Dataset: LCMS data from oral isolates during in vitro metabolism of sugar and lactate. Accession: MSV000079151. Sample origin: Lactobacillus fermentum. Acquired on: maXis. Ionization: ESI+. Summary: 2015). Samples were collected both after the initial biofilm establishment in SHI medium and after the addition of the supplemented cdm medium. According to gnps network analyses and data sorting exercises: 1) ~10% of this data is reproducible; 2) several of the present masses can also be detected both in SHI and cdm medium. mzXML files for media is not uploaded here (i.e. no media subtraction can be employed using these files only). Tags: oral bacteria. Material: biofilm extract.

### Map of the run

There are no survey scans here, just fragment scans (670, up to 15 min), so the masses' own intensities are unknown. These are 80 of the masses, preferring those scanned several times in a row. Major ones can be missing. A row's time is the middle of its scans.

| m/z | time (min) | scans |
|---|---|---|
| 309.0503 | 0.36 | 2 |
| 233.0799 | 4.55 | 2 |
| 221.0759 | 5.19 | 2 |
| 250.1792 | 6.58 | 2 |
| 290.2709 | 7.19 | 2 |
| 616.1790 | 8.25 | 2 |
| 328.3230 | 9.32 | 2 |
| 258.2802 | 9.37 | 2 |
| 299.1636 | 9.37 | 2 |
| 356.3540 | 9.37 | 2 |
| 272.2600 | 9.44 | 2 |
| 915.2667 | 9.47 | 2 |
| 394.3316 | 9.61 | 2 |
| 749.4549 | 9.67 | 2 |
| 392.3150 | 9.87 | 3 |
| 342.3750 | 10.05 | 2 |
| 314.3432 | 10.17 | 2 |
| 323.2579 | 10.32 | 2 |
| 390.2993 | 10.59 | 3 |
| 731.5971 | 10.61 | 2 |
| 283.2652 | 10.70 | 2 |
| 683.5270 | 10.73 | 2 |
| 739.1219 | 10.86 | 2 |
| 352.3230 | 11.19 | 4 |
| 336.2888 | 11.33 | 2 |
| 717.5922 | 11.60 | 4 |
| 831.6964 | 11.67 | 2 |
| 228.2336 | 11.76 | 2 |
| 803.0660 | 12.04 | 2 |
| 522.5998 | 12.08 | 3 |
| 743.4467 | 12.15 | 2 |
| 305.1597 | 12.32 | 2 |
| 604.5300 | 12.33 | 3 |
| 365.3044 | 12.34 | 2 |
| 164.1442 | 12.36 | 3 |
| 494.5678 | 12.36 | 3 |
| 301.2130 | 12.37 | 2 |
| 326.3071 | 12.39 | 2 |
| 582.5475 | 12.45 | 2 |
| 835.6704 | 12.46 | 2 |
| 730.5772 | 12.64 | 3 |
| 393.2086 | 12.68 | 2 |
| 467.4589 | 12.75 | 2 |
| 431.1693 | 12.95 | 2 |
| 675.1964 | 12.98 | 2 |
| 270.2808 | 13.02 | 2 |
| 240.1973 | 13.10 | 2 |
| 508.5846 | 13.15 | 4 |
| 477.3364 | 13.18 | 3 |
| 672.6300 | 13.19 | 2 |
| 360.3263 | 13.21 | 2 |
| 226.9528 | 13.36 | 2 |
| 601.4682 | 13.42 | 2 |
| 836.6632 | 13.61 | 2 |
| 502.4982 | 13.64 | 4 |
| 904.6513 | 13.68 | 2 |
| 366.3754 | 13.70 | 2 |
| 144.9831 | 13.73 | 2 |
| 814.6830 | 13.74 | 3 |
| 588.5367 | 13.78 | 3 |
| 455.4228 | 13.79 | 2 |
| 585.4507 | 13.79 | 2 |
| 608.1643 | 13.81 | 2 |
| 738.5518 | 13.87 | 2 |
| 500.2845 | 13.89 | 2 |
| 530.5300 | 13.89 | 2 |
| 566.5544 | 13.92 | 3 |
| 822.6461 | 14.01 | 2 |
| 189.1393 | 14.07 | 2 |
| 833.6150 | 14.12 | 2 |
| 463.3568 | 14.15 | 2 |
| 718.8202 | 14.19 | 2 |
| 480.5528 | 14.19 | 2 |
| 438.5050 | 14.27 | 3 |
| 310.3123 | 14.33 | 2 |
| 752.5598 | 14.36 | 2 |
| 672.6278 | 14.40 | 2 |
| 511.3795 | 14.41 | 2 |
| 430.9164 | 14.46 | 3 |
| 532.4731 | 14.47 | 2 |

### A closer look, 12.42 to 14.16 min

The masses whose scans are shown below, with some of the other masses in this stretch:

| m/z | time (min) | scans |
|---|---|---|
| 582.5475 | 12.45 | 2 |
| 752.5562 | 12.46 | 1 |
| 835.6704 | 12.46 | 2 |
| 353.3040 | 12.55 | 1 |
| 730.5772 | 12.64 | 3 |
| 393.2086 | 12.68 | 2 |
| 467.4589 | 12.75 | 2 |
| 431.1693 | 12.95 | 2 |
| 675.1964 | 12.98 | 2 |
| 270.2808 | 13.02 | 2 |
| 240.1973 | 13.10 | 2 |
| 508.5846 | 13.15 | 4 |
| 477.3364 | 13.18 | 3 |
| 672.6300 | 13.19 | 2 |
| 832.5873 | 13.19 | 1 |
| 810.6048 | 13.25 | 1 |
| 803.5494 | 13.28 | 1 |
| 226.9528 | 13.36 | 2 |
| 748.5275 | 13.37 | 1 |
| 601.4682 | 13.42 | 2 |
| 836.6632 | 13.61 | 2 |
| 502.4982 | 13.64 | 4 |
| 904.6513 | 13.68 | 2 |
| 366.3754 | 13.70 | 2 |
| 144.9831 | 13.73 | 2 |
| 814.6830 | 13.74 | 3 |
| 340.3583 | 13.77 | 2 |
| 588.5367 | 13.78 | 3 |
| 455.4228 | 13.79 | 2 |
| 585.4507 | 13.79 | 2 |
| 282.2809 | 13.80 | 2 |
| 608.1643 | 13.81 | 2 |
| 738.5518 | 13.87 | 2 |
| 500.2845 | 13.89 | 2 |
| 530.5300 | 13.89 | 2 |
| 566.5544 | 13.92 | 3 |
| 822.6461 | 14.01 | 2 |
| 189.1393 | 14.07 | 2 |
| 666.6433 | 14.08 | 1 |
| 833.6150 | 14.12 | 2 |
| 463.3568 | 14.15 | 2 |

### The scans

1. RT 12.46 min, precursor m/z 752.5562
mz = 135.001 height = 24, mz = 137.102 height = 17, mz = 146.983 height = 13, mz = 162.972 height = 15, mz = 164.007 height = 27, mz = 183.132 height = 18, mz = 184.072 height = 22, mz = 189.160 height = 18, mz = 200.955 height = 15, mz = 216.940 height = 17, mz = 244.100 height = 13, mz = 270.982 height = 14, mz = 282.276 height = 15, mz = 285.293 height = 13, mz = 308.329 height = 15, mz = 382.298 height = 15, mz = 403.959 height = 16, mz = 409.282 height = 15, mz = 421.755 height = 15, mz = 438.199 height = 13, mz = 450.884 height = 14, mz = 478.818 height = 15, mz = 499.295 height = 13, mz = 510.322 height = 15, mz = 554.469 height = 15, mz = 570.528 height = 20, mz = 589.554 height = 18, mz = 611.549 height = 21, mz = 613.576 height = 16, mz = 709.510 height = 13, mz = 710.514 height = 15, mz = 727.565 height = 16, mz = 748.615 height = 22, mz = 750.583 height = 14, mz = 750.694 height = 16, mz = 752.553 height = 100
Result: Tentatively the lipid PE O-36:2 (C41H80NO7P, [M+Na]+). This ion alone may not settle the call.
Peaks:
- 164.007 C2H8NNaO4P+
- 200.955 C4H3NaO6P+
- 282.276 C18H36NO+
- 308.329 C21H42N+
- 709.510 C39H75NaO7P+ (C2H5N lost)
- 710.514 C38H74NNaO7P+ (C3H6 lost)
- 752.553 C41H80NNaO7P+ precursor

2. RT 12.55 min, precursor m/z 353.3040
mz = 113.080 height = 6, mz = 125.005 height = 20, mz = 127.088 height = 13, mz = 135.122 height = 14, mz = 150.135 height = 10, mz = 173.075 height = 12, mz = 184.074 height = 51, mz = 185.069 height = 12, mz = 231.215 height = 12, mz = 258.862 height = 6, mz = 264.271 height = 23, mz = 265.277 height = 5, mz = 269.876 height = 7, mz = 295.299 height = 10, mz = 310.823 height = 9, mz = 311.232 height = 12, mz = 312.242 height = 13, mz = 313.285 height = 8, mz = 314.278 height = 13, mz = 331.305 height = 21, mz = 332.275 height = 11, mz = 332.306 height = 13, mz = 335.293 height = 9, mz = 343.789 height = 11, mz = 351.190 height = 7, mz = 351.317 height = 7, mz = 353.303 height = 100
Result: Neutral losses: H2O to 335.293. By mass alone: 127.088 C6H11N2O+.

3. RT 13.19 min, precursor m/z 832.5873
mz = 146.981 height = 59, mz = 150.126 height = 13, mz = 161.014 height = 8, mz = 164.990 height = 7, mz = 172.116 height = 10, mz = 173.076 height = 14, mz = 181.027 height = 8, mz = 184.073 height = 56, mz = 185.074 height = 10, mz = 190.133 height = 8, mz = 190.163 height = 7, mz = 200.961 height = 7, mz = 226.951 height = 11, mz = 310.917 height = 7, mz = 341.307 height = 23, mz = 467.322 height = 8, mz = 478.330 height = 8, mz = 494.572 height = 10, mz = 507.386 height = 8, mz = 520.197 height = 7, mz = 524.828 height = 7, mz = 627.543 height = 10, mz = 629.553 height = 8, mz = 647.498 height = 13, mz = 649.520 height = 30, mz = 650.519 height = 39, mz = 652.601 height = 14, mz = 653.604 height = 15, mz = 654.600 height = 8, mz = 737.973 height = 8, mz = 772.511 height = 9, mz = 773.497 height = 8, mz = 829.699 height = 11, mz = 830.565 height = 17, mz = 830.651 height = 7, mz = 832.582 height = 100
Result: Best ion formula, uncertain: C46H84NNaO8P+.
Peaks:
- 146.981 C2H5NaO4P+
- 173.076 C6H14NaO4+
- 467.322 C25H49NaO4P+
- 832.582 C46H84NNaO8P+ precursor

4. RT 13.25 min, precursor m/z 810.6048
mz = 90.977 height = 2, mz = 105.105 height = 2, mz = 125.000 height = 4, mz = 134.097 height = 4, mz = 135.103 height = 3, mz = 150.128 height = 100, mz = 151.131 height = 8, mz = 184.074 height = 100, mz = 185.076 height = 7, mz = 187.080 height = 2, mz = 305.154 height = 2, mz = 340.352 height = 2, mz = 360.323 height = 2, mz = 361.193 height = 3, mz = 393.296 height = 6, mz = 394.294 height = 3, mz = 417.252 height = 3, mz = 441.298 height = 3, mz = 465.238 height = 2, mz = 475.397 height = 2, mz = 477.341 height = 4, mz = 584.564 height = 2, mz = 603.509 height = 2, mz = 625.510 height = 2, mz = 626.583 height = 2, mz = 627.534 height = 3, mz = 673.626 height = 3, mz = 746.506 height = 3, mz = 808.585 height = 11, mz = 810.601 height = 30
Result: Lipid: PC 38:4 (C46H84NO8P, [M+H]+).
Peaks:
- 150.128 C10H16N+
- 393.296 C24H41O4+
- 810.601 C46H85NO8P+ precursor

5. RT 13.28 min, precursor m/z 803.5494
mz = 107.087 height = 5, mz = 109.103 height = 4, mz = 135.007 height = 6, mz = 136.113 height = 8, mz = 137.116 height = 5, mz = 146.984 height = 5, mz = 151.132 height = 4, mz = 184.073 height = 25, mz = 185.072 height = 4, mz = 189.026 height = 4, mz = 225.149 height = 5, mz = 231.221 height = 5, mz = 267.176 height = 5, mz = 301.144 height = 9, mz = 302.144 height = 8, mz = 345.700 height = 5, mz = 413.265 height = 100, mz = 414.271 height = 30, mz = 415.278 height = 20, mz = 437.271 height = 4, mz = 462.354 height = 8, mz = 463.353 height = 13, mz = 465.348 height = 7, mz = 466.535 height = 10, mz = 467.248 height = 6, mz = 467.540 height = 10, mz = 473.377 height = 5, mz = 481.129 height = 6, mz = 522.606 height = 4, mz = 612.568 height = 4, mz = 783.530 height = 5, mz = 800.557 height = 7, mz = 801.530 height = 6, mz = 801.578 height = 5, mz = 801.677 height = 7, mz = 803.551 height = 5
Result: Best ion formula, uncertain: C48H76NaO8+.
Peaks:
- 109.103 C8H13+
- 225.149 C13H21O3+
- 267.176 C19H23O+
- 301.144 C18H21O4+
- 415.278 C24H40NaO4+
- 437.271 C28H37O4+

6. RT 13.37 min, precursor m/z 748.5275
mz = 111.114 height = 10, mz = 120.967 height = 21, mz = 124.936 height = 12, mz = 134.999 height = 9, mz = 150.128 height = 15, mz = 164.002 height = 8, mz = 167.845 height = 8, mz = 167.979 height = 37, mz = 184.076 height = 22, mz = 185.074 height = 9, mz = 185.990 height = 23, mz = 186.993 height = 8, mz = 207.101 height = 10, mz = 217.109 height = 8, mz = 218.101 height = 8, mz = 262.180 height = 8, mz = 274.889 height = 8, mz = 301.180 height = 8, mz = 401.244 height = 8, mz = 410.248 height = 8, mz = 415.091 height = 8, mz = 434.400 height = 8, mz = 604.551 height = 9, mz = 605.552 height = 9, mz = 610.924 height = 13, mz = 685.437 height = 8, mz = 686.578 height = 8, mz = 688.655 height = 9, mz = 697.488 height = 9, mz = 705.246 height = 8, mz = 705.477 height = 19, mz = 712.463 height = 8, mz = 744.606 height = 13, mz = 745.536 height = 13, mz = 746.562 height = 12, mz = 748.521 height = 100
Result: Candidate ion formulas, none certain: C41H76NNaO7P+, score 0.10.

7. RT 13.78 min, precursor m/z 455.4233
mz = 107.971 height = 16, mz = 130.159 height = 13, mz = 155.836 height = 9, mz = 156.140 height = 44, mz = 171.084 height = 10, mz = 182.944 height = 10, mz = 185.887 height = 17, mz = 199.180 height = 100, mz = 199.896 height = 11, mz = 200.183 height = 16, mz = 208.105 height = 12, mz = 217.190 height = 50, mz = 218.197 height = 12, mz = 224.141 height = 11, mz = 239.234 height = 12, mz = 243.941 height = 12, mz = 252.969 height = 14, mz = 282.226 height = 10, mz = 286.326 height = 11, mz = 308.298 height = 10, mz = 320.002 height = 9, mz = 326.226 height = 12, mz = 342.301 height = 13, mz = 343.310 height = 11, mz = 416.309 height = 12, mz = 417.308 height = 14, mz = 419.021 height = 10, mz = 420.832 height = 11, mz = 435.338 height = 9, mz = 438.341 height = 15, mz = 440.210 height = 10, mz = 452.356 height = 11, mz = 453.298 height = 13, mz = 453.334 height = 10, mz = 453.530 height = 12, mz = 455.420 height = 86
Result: Candidate ion formulas, none certain: C27H55N2O3+, score 0.18. By mass alone: 156.140 C9H18NO+, 130.159 C8H20N+.

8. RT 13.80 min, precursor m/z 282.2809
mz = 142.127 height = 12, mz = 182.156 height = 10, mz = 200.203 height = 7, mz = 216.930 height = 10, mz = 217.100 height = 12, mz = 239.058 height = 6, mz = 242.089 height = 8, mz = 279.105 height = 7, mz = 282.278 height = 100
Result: Best ion formula, uncertain: C18H36NO+. May be an in-source fragment.

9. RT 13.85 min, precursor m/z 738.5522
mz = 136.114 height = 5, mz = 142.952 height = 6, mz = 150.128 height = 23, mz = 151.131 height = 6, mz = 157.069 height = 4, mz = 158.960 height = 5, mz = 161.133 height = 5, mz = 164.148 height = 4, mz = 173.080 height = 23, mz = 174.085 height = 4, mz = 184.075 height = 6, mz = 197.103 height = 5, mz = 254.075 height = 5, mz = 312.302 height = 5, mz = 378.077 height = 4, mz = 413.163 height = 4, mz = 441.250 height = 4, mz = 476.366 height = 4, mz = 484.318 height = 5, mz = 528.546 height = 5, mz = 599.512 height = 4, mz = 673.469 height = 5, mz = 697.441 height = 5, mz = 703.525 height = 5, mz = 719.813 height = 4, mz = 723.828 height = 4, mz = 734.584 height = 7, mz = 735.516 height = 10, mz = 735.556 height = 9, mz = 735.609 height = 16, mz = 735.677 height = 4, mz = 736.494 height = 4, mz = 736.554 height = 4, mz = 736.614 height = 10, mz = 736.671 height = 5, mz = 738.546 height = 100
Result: Best ion formula, uncertain: C40H78NNaO7P+. This ion alone may not settle the call.

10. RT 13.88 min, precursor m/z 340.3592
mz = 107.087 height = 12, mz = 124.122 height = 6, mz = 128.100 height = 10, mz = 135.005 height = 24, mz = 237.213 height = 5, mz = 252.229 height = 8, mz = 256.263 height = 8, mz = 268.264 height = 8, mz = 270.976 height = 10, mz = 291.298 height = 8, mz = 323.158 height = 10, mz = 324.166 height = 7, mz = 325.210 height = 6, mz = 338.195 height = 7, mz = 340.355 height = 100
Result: Best ion formula, uncertain: C22H46NO+. This scan alone may not settle the call.

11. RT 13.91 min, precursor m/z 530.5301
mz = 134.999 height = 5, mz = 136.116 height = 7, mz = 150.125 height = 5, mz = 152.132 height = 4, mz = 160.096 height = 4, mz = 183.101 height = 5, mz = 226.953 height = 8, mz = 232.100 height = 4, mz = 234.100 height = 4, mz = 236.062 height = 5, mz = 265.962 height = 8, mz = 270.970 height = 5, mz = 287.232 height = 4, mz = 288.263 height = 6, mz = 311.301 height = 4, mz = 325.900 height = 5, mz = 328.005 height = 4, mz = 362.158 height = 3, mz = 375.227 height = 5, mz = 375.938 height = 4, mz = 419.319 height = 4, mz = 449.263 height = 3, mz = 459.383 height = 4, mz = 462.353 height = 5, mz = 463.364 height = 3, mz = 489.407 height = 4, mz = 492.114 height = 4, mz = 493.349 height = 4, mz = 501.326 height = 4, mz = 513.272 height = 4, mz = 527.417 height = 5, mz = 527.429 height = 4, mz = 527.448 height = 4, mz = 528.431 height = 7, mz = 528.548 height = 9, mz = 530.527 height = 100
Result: Best ion formula, uncertain: C34H69NNaO+. This ion alone may not settle the call.

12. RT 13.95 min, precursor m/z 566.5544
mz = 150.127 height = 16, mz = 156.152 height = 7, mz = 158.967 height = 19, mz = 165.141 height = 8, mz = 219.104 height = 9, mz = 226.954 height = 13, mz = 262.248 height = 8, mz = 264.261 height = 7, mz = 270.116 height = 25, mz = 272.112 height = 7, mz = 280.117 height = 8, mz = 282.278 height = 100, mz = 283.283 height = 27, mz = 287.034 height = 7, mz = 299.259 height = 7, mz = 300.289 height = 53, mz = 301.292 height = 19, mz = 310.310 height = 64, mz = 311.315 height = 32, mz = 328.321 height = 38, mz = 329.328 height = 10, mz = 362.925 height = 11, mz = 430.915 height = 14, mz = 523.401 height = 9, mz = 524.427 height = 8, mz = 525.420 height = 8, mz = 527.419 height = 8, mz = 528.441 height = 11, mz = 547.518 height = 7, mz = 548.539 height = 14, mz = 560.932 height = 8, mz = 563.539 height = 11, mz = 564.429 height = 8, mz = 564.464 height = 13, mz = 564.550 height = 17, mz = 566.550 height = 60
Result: Best ion formula, uncertain: C36H72NO3+.
Peaks:
- 150.127 C10H16N+
- 282.278 C18H36NO+
- 299.259 C18H35O3+
- 300.289 C18H38NO2+
- 310.310 C20H40NO+
- 328.321 C20H42NO2+
- 548.539 C36H70NO2+ (H2O lost)
- 566.550 C36H72NO3+ precursor

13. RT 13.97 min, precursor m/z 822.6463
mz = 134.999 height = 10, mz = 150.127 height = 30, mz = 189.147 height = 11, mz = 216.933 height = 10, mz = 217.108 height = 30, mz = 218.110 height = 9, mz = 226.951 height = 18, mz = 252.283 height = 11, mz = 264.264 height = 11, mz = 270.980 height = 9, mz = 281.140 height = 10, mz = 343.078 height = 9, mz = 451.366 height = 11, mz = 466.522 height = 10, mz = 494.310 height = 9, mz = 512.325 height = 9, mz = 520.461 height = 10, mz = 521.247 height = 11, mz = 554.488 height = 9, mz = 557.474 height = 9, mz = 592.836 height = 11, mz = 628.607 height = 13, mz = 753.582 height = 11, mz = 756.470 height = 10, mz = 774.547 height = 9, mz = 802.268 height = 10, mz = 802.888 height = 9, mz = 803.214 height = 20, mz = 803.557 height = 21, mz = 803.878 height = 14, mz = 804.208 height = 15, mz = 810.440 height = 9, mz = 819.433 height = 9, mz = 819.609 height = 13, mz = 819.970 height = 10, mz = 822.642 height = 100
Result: Best ion formula, uncertain: C46H89NNaO9+. This ion alone may not settle the call.

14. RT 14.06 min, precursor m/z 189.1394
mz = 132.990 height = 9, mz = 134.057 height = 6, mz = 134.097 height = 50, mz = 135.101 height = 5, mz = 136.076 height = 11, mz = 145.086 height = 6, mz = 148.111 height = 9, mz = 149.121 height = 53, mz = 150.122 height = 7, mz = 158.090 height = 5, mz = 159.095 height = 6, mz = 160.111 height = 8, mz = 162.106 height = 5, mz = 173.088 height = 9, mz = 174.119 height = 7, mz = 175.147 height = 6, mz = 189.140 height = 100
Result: Composition C12H17N2+; not identified further. This scan alone may not settle the call.
Peaks:
- 134.097 C9H12N+ (C3H5N lost)
- 148.111 C10H14N+ (C2H3N lost)
- 160.111 C11H14N+ (CH3N lost)
- 189.140 C12H17N2+ precursor

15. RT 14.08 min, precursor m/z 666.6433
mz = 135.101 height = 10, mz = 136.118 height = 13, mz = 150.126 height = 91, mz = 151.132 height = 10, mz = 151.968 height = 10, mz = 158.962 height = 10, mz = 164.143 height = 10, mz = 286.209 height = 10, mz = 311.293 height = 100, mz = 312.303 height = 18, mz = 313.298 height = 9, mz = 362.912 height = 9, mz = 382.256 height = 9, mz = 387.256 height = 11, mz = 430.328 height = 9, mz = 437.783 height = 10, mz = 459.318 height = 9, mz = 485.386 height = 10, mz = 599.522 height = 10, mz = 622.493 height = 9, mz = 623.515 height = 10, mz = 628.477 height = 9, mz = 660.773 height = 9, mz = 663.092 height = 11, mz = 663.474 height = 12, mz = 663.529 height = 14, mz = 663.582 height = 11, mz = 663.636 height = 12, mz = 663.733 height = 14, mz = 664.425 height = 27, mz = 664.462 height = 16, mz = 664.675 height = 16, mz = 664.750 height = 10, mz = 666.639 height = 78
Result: Best ion formula, uncertain: C42H84NO4+.
Peaks:
- 135.101 C6H15O3+
- 150.126 C10H16N+
- 164.143 C11H18N+
- 311.293 C20H39O2+
- 666.639 C42H84NO4+ precursor

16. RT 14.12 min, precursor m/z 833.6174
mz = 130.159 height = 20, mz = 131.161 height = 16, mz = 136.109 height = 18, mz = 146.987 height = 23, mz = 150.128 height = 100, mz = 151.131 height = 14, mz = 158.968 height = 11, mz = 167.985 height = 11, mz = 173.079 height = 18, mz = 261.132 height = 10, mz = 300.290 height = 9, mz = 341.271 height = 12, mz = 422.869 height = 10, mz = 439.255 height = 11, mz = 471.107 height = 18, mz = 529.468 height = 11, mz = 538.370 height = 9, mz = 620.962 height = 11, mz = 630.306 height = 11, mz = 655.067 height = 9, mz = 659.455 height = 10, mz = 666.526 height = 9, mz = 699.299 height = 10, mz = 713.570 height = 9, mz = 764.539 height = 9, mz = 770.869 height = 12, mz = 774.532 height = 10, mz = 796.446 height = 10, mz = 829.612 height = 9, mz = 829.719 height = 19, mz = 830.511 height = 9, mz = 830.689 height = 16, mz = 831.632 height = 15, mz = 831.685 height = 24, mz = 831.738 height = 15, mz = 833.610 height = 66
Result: By mass alone: 150.128 C10H16N+, 130.159 C8H20N+.

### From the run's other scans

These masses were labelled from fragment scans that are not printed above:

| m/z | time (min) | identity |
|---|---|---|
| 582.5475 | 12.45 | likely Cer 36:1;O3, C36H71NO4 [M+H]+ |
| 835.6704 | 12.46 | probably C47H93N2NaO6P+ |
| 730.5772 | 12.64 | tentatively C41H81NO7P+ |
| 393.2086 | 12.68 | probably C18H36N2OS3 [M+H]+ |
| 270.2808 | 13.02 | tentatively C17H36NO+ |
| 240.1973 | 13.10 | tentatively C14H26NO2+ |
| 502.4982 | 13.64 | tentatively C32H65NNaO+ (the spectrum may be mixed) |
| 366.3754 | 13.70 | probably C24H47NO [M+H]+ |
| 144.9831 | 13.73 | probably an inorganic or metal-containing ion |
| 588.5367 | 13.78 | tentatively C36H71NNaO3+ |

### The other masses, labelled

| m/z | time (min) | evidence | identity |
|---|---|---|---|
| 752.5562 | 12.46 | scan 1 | tentatively PE O-36:2, C41H80NO7P [M+Na]+ |
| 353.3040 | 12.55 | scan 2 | unknown |
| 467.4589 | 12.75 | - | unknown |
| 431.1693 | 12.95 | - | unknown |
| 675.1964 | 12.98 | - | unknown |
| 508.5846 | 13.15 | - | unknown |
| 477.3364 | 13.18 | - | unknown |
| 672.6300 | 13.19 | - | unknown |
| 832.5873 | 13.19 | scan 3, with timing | probably [M+Na]+ of the molecule that gives 810.6048 (PC 38:4) |
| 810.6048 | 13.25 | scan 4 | PC 38:4, C46H84NO8P [M+H]+ |
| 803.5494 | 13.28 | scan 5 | tentatively C48H76NaO8+ |
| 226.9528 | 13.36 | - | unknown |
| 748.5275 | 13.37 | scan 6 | unknown |
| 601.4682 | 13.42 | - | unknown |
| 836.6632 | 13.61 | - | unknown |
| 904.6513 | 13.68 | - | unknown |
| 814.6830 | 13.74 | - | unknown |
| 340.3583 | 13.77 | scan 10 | tentatively C22H46NO+ |
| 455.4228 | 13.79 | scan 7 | unknown |
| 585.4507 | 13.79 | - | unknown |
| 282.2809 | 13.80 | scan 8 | tentatively C18H36NO+ |
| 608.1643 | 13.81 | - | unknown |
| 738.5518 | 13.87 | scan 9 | tentatively C40H78NNaO7P+ |
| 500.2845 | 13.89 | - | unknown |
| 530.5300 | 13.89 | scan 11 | tentatively C34H69NNaO+ |
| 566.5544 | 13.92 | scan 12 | tentatively C36H72NO3+ |
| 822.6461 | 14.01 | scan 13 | tentatively C46H89NNaO9+ |
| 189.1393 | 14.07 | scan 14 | probably C12H17N2+ |
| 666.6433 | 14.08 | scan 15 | tentatively C42H84NO4+ |
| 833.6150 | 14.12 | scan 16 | unknown |
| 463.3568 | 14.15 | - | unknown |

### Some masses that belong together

- At 13.25 min, 2 masses probably come from one molecule, PC 38:4 (C46H84NO8P): 810.6048 [M+H]+ and 832.5873 [M+Na]+.